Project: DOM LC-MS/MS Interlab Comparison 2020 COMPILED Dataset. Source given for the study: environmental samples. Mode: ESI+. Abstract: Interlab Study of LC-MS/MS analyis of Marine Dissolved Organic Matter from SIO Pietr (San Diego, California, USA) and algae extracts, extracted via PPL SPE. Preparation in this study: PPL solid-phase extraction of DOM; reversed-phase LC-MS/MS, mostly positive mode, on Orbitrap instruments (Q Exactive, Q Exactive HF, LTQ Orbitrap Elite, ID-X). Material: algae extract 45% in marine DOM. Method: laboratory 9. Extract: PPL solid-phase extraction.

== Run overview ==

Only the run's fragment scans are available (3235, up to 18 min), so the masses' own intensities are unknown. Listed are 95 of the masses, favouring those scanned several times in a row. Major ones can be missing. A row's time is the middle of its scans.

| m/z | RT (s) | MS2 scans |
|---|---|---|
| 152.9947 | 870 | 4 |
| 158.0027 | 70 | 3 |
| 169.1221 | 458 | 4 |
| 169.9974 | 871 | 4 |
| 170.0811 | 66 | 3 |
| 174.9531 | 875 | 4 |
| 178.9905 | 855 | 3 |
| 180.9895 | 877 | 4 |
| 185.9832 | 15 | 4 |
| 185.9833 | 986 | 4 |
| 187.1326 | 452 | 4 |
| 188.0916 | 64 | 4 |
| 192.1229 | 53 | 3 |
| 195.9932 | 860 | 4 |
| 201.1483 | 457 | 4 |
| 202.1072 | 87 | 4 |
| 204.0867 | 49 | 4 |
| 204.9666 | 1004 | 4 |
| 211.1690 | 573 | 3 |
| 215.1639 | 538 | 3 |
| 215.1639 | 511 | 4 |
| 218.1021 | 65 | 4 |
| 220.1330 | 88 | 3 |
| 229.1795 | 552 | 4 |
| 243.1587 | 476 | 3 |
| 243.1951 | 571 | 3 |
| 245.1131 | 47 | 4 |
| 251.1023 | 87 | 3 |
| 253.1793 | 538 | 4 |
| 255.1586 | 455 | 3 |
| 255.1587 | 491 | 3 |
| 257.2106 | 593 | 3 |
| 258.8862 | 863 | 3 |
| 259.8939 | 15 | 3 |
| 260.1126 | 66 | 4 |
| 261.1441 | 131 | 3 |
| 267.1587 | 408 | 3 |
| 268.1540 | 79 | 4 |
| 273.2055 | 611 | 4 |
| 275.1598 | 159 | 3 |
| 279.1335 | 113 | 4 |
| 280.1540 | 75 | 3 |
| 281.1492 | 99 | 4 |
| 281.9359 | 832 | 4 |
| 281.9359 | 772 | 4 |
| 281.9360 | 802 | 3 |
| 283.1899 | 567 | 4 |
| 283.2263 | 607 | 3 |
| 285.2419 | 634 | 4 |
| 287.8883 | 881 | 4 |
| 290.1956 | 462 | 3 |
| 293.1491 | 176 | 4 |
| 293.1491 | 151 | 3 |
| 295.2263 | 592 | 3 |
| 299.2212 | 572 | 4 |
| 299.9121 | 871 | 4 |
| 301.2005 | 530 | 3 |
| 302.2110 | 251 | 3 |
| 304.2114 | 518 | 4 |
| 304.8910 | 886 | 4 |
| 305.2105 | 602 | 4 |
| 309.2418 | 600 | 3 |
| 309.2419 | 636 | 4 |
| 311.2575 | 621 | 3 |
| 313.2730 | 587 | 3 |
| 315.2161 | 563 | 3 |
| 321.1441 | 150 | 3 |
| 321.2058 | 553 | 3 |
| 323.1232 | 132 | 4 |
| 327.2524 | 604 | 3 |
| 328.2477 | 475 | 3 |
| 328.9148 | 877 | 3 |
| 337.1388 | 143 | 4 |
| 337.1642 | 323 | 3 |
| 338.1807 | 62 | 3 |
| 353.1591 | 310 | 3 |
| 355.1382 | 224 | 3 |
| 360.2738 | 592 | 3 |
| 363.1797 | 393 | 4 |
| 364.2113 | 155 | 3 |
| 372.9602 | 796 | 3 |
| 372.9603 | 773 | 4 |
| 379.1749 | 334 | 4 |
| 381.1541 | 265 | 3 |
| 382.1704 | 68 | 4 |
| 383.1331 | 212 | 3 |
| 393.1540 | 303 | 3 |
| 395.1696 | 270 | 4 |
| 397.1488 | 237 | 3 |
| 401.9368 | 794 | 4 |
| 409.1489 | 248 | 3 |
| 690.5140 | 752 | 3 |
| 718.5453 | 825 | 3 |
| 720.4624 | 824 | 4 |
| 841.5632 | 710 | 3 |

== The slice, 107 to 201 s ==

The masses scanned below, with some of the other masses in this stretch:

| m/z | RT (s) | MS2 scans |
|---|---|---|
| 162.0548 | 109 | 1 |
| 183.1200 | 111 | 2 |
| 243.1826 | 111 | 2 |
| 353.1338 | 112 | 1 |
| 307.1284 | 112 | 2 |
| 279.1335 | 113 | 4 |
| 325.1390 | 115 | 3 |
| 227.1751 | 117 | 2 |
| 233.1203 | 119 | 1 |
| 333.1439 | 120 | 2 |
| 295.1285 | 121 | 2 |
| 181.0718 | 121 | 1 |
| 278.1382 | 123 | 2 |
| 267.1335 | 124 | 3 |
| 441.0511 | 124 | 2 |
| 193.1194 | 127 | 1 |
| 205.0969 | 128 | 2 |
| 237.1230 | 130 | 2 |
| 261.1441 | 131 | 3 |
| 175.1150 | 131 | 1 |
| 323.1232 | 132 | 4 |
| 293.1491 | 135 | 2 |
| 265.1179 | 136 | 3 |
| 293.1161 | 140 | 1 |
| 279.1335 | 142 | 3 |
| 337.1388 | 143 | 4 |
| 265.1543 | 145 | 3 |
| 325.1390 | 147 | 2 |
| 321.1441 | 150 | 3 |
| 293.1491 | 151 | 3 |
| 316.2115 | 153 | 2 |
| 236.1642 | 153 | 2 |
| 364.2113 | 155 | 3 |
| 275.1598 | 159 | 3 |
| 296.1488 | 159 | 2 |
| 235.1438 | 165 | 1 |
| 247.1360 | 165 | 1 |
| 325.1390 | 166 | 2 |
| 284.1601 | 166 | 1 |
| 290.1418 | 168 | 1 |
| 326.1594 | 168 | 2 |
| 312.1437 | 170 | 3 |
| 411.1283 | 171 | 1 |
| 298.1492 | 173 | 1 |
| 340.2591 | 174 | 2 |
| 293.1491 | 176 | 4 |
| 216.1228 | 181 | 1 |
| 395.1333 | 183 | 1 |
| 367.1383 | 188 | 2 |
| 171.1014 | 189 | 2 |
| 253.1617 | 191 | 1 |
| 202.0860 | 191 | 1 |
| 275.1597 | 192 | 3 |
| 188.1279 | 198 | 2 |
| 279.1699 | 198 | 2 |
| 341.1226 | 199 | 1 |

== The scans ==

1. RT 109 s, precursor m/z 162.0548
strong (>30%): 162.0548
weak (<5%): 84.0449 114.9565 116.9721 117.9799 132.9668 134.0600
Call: Ion formula probably C9H8NO2+.

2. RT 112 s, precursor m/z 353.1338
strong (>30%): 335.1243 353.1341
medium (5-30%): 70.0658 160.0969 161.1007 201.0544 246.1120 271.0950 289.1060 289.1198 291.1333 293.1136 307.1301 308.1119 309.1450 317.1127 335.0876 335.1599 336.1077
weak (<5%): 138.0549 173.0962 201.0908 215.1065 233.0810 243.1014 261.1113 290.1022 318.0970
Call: Ion formula probably C16H21N2O7+. (p = 0.55).
Chance of each structure for C16H20N2O7 [M+H]+: O=C(O)C1=NC(C(=O)O)CC(C=CN2CCCC2C(=O)OCCO)=C1 (in silico) (0.11); none of these (0.89)
Assigned peaks: 70.0658: C4H8N+; 138.0549: C7H8NO2+; 160.0969: C7H14NO3+; 173.0962: C12H13O+; 201.0544: C12H9O3+; 201.0908: C13H13O2+; 215.1065: C14H15O2+; 233.0810: C13H13O4+; 243.1014: C15H15O3+; 246.1120: C14H16NO3+; 289.1198: C15H17N2O4+ (loss of CH2O2 + H2O); 290.1022: C15H16NO5+ (loss of CH5NO2); 293.1136: C14H17N2O5+ (loss of C2H4O2); 307.1301: C15H19N2O5+ (loss of CH2O2); 309.1450: C15H21N2O5+ (loss of CO2); 318.0970: C16H16NO6+ (loss of H2O + NH3); 335.1243: C16H19N2O6+ (loss of H2O); 336.1077: C16H18NO7+ (loss of NH3); 353.1341: precursor

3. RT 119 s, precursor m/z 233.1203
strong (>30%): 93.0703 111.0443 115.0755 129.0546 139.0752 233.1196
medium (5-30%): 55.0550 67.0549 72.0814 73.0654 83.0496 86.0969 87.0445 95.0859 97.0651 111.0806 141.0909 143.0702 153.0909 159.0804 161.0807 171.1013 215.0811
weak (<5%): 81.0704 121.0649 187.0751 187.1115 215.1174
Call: Formula only (level 4): ion C11H21O3S+; adduct uncertain.
Assigned peaks: 55.0550: C4H7+; 67.0549: C5H7+; 73.0654: C4H9O+; 81.0704: C6H9+; 83.0496: C5H7O+; 87.0445: C4H7O2+; 93.0703: C7H9+; 95.0859: C7H11+; 97.0651: C6H9O+; 111.0443: C6H7O2+; 111.0806: C7H11O+; 115.0755: C6H11O2+; 121.0649: C8H9O+; 129.0546: C6H9O3+; 139.0752: C8H11O2+; 141.0909: C8H13O2+ (loss of C3H8OS); 143.0702: C7H11O3+ (loss of C4H10S); 153.0909: C9H13O2+; 171.1013: C9H15O3+ (loss of C2H6S); 233.1196: precursor

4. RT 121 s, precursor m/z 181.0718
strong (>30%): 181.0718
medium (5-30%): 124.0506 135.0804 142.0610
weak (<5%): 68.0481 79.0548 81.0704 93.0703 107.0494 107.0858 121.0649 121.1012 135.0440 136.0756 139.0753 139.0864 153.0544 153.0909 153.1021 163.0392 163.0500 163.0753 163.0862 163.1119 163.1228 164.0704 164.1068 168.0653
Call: C7H9N4O2+; most likely C7H8N4O2 as [M+H]+. No structure assigned.

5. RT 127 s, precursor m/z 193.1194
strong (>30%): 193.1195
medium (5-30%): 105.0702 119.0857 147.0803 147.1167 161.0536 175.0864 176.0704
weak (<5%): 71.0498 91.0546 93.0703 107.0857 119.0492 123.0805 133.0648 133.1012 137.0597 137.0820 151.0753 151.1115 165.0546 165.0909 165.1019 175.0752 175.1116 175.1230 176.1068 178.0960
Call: Ion formula probably C8H13N6+. The call may need more than this one scan.

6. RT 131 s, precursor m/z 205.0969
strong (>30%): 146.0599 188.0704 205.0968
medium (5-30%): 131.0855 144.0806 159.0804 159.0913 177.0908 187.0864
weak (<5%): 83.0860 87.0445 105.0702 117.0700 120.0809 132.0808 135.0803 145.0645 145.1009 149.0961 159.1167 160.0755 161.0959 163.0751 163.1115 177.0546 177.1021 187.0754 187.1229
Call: C11H13N2O2+; most likely C11H12N2O2 as [M+H]+. No structure assigned. (p = 1.00).
Assigned peaks: 105.0702: C8H9+; 131.0855: C10H11+ (loss of CH2N2O2); 144.0806: C10H10N+ (loss of CH3NO2); 145.0645: C10H9O+ (loss of CH4N2O); 146.0599: C9H8NO+ (loss of C2H5NO); 159.0913: C10H11N2+ (loss of CH2O2); 160.0755: C10H10NO+ (loss of CH3NO); 163.0751: C10H11O2+ (loss of CH2N2); 177.1021: C10H13N2O+ (loss of CO); 187.0864: C11H11N2O+ (loss of H2O); 188.0704: C11H10NO2+ (loss of NH3); 205.0968: precursor

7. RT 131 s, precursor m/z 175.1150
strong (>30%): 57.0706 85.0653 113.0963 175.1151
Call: Composition C9H19OS+; not identified further. (p = 1.00).
Chance of each structure for C9H19OS [M]+: CCCCC(=O)CC[S+](C)C (in silico) (0.12); CC(C)CC(=O)CC[S+](C)C (in silico) (0.07); none of these (0.81)
Assigned peaks: 57.0706: C4H9+; 85.0653: C5H9O+ (loss of C4H10S); 113.0963: C7H13O+ (loss of C2H6S); 175.1151: precursor

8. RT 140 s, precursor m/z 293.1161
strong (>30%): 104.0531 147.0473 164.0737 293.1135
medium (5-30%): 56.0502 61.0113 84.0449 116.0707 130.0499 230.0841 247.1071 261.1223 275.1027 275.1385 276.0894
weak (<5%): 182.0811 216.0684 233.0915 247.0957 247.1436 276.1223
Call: C11H21N2O5S+; most likely C11H20N2O5S as [M+H]+. No structure assigned. (p = 0.99).
Chance of each structure for C11H20N2O5S [M+H]+: COC(=O)C(CCSC)NC(=O)CCC(N)C(=O)O (in silico) (0.21); none of these (0.79)
Assigned peaks: 56.0502: C3H6N+; 61.0113: C2H5S+; 84.0449: C4H6NO+; 104.0531: C4H10NS+; 116.0707: C5H10NO2+; 130.0499: C5H8NO3+; 147.0473: C6H11O2S+; 164.0737: C6H14NO2S+; 182.0811: C9H12NO3+; 230.0841: C10H16NO3S+ (loss of CH5NO2)

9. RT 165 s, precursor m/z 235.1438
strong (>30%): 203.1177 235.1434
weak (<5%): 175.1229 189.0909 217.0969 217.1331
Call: C13H19N2O2+; most likely C13H18N2O2 as [M+H]+. No structure assigned. (p = 0.72).
Assigned peaks: 203.1177: C12H15N2O+ (loss of CH4O); 217.1331: C13H17N2O+ (loss of H2O); 235.1434: precursor

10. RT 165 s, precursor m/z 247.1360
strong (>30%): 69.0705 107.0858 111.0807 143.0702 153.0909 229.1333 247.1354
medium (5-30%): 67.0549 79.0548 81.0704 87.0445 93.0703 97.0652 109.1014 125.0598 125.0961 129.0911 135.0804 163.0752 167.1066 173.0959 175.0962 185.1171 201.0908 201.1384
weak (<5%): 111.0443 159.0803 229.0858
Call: Fragments with one fitting formula: 143.0702 C7H11O3+, 129.0911 C7H13O2+, 125.0961 C8H13O+, 111.0807 C7H11O+, 109.1014 C8H13+, 97.0652 C6H9O+, 87.0445 C4H7O2+, 81.0704 C6H9+.

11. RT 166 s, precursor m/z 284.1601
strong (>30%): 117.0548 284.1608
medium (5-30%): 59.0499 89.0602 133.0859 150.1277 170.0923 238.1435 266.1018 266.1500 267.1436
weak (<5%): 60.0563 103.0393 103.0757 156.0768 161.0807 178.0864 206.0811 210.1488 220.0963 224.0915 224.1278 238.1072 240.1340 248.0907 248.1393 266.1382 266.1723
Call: Ion formula probably C13H22N3O4+. Another ion of the same compound would help confirm this. (p = 0.69).
Assigned peaks: 59.0499: C3H7O+; 89.0602: C4H9O2+; 117.0548: C5H9O3+; 133.0859: C6H13O3+; 150.1277: C10H16N+; 161.0807: C7H13O4+; 170.0923: C7H12N3O2+; 206.0811: C11H12NO3+; 224.0915: C11H14NO4+ (loss of C2H8N2); 224.1278: C12H18NO3+ (loss of CH4N2O); 238.1072: C12H16NO4+ (loss of CH6N2); 248.1393: C13H18N3O2+ (loss of 2 H2O); 266.1500: C13H20N3O3+ (loss of H2O); 284.1608: precursor

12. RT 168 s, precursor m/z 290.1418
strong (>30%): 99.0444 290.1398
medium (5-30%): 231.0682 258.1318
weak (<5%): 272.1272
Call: Formula candidates: C13H24NO4S+, score 0.55. Top candidate: [M+H]+ of C13H23NO4S. Under C13H24NO4S+: assigned product ions: 231.0682 C10H15O4S+, 99.0444 C5H7O2+.

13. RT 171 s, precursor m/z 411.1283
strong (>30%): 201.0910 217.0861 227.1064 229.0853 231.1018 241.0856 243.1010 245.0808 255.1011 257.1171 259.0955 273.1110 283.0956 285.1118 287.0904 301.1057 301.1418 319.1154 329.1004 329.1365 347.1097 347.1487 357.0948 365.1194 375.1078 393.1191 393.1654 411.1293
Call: Ion formula probably C19H23O10+. The call may need more than this one scan.

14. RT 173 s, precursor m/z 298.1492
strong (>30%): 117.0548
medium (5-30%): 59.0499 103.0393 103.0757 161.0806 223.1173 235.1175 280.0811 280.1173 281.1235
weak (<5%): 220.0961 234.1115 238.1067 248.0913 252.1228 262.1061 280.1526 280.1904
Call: Tentatively COC(=O)COCCOCCOCCOCC(=O)O (C11H20O8, [M+NH4]+). (p = 0.54).
Chance of each structure for C11H20O8 [M+NH4]+: COC(=O)COCCOCCOCCOCC(=O)O (0.54); none of these (0.46)
Assigned peaks: 59.0499: C3H7O+; 103.0393: C4H7O3+; 103.0757: C5H11O2+; 117.0548: C5H9O3+; 161.0806: C7H13O4+; 223.1173: C9H19O6+ (loss of C2H5NO2); 235.1175: C10H19O6+ (loss of CH5NO2); 281.1235: C11H21O8+ (loss of NH3)

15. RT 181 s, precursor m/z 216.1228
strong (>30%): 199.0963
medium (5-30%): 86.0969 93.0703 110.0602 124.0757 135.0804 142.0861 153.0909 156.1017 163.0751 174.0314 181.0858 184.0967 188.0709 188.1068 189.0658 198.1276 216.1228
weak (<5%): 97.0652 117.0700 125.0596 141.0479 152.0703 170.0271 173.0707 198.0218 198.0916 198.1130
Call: Composition C10H18NO4+; not identified further. This scan alone may not settle the call. (p = 0.97).
Assigned peaks: 93.0703: C7H9+; 97.0652: C6H9O+; 117.0700: C9H9+; 135.0804: C9H11O+; 153.0909: C9H13O2+ (loss of CH5NO2); 156.1017: C8H14NO2+ (loss of C2H4O2); 163.0751: C10H11O2+ (loss of 2 H2O + NH3); 181.0858: C10H13O3+ (loss of H2O + NH3); 184.0967: C9H14NO3+ (loss of CH4O); 198.1130: C10H16NO3+ (loss of H2O); 199.0963: C10H15O4+ (loss of NH3); 216.1228: precursor

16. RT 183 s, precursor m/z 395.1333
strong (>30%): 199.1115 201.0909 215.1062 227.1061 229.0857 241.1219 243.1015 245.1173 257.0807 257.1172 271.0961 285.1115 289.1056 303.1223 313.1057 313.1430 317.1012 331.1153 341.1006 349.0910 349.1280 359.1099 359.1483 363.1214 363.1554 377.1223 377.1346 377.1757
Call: C19H23O9+; most likely C19H22O9 as [M+H]+. No structure assigned.

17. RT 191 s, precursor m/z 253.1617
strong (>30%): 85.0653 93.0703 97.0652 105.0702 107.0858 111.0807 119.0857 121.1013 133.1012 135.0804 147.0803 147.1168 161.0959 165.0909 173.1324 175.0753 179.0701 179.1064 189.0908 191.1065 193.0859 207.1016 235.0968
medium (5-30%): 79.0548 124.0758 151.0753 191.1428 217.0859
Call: Fragments with one fitting formula: 147.1168 C11H15+, 135.0804 C9H11O+, 133.1012 C10H13+, 121.1013 C9H13+, 119.0857 C9H11+, 111.0807 C7H11O+, 107.0858 C8H11+, 105.0702 C8H9+, 97.0652 C6H9O+, 93.0703 C7H9+, 85.0653 C5H9O+, 79.0548 C6H7+.

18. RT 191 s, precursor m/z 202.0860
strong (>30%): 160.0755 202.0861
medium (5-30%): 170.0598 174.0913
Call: Composition C12H12NO2+; not identified further. (p = 0.99).
Assigned peaks: 160.0755: C10H10NO+ (loss of C2H2O); 170.0598: C11H8NO+ (loss of CH4O); 174.0913: C11H12NO+ (loss of CO); 202.0861: precursor

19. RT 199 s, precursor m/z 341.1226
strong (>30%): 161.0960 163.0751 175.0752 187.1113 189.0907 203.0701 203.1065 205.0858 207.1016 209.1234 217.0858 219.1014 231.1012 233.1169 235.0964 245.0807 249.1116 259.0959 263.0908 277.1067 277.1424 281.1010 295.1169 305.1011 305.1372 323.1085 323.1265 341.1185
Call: C16H21O8+; most likely C16H20O8 as [M+H]+. No structure assigned. (p = 0.88).
Assigned peaks: 161.0960: C11H13O+; 163.0751: C10H11O2+; 175.0752: C11H11O2+; 187.1113: C13H15O+; 189.0907: C12H13O2+; 203.0701: C12H11O3+; 203.1065: C13H15O2+; 205.0858: C12H13O3+; 207.1016: C12H15O3+; 217.0858: C13H13O3+; 219.1014: C13H15O3+; 231.1012: C14H15O3+; 233.1169: C14H17O3+; 235.0964: C13H15O4+; 245.0807: C14H13O4+; 249.1116: C14H17O4+ (loss of C2H4O4); 277.1067: C15H17O5+ (loss of CH2O2 + H2O)

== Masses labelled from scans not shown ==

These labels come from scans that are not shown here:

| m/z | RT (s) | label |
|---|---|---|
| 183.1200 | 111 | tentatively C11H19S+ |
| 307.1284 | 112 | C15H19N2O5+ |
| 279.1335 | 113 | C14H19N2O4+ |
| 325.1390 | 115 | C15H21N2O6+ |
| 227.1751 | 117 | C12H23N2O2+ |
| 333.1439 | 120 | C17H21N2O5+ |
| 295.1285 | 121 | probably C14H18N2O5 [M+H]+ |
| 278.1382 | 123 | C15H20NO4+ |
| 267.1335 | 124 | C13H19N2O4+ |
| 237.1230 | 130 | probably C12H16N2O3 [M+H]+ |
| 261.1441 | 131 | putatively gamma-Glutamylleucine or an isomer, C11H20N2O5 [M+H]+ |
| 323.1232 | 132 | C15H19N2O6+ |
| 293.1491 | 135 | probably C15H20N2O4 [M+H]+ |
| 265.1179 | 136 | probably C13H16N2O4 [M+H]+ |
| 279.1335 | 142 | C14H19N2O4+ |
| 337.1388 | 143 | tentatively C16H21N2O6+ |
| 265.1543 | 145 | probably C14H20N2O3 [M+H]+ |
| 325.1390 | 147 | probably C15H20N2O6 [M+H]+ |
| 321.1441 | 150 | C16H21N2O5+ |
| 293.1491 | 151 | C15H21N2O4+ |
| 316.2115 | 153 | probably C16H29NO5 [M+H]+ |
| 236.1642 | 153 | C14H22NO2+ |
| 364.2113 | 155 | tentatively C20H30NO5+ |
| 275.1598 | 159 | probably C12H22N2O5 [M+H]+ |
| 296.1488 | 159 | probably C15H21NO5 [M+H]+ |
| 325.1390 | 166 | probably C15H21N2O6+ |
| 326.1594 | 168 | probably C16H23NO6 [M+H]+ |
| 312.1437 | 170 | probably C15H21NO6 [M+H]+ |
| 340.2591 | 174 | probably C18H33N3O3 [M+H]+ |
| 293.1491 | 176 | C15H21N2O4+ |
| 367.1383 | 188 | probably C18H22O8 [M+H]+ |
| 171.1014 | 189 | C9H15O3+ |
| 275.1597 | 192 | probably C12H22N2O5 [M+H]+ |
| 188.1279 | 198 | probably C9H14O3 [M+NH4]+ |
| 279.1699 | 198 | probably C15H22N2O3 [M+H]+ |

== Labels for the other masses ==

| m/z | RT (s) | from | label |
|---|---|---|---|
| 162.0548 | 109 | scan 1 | tentatively C9H8NO2+ |
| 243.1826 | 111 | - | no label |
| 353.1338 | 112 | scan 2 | tentatively C16H21N2O7+ |
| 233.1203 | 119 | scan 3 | C11H21O3S+ |
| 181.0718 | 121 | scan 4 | probably C7H8N4O2 [M+H]+ |
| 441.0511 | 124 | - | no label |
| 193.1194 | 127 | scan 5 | tentatively C8H13N6+ |
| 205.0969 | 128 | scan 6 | probably C11H12N2O2 [M+H]+ |
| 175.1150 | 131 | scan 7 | C9H19OS+ |
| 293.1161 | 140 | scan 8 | probably C11H20N2O5S [M+H]+ |
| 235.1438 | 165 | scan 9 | probably C13H18N2O2 [M+H]+ |
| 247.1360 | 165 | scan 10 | no label |
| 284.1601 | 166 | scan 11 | tentatively C13H22N3O4+ |
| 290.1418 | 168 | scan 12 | no label |
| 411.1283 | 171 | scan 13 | tentatively C19H23O10+ |
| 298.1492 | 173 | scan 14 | tentatively COC(=O)COCCOCCOCCOCC(=O)O, C11H20O8 [M+NH4]+, usually a lab contaminant |
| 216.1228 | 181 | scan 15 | probably C10H18NO4+ |
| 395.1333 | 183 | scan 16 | probably C19H22O9 [M+H]+ |
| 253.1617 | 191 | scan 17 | no label |
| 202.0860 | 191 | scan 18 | C12H12NO2+ |
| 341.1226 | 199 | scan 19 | probably C16H20O8 [M+H]+ |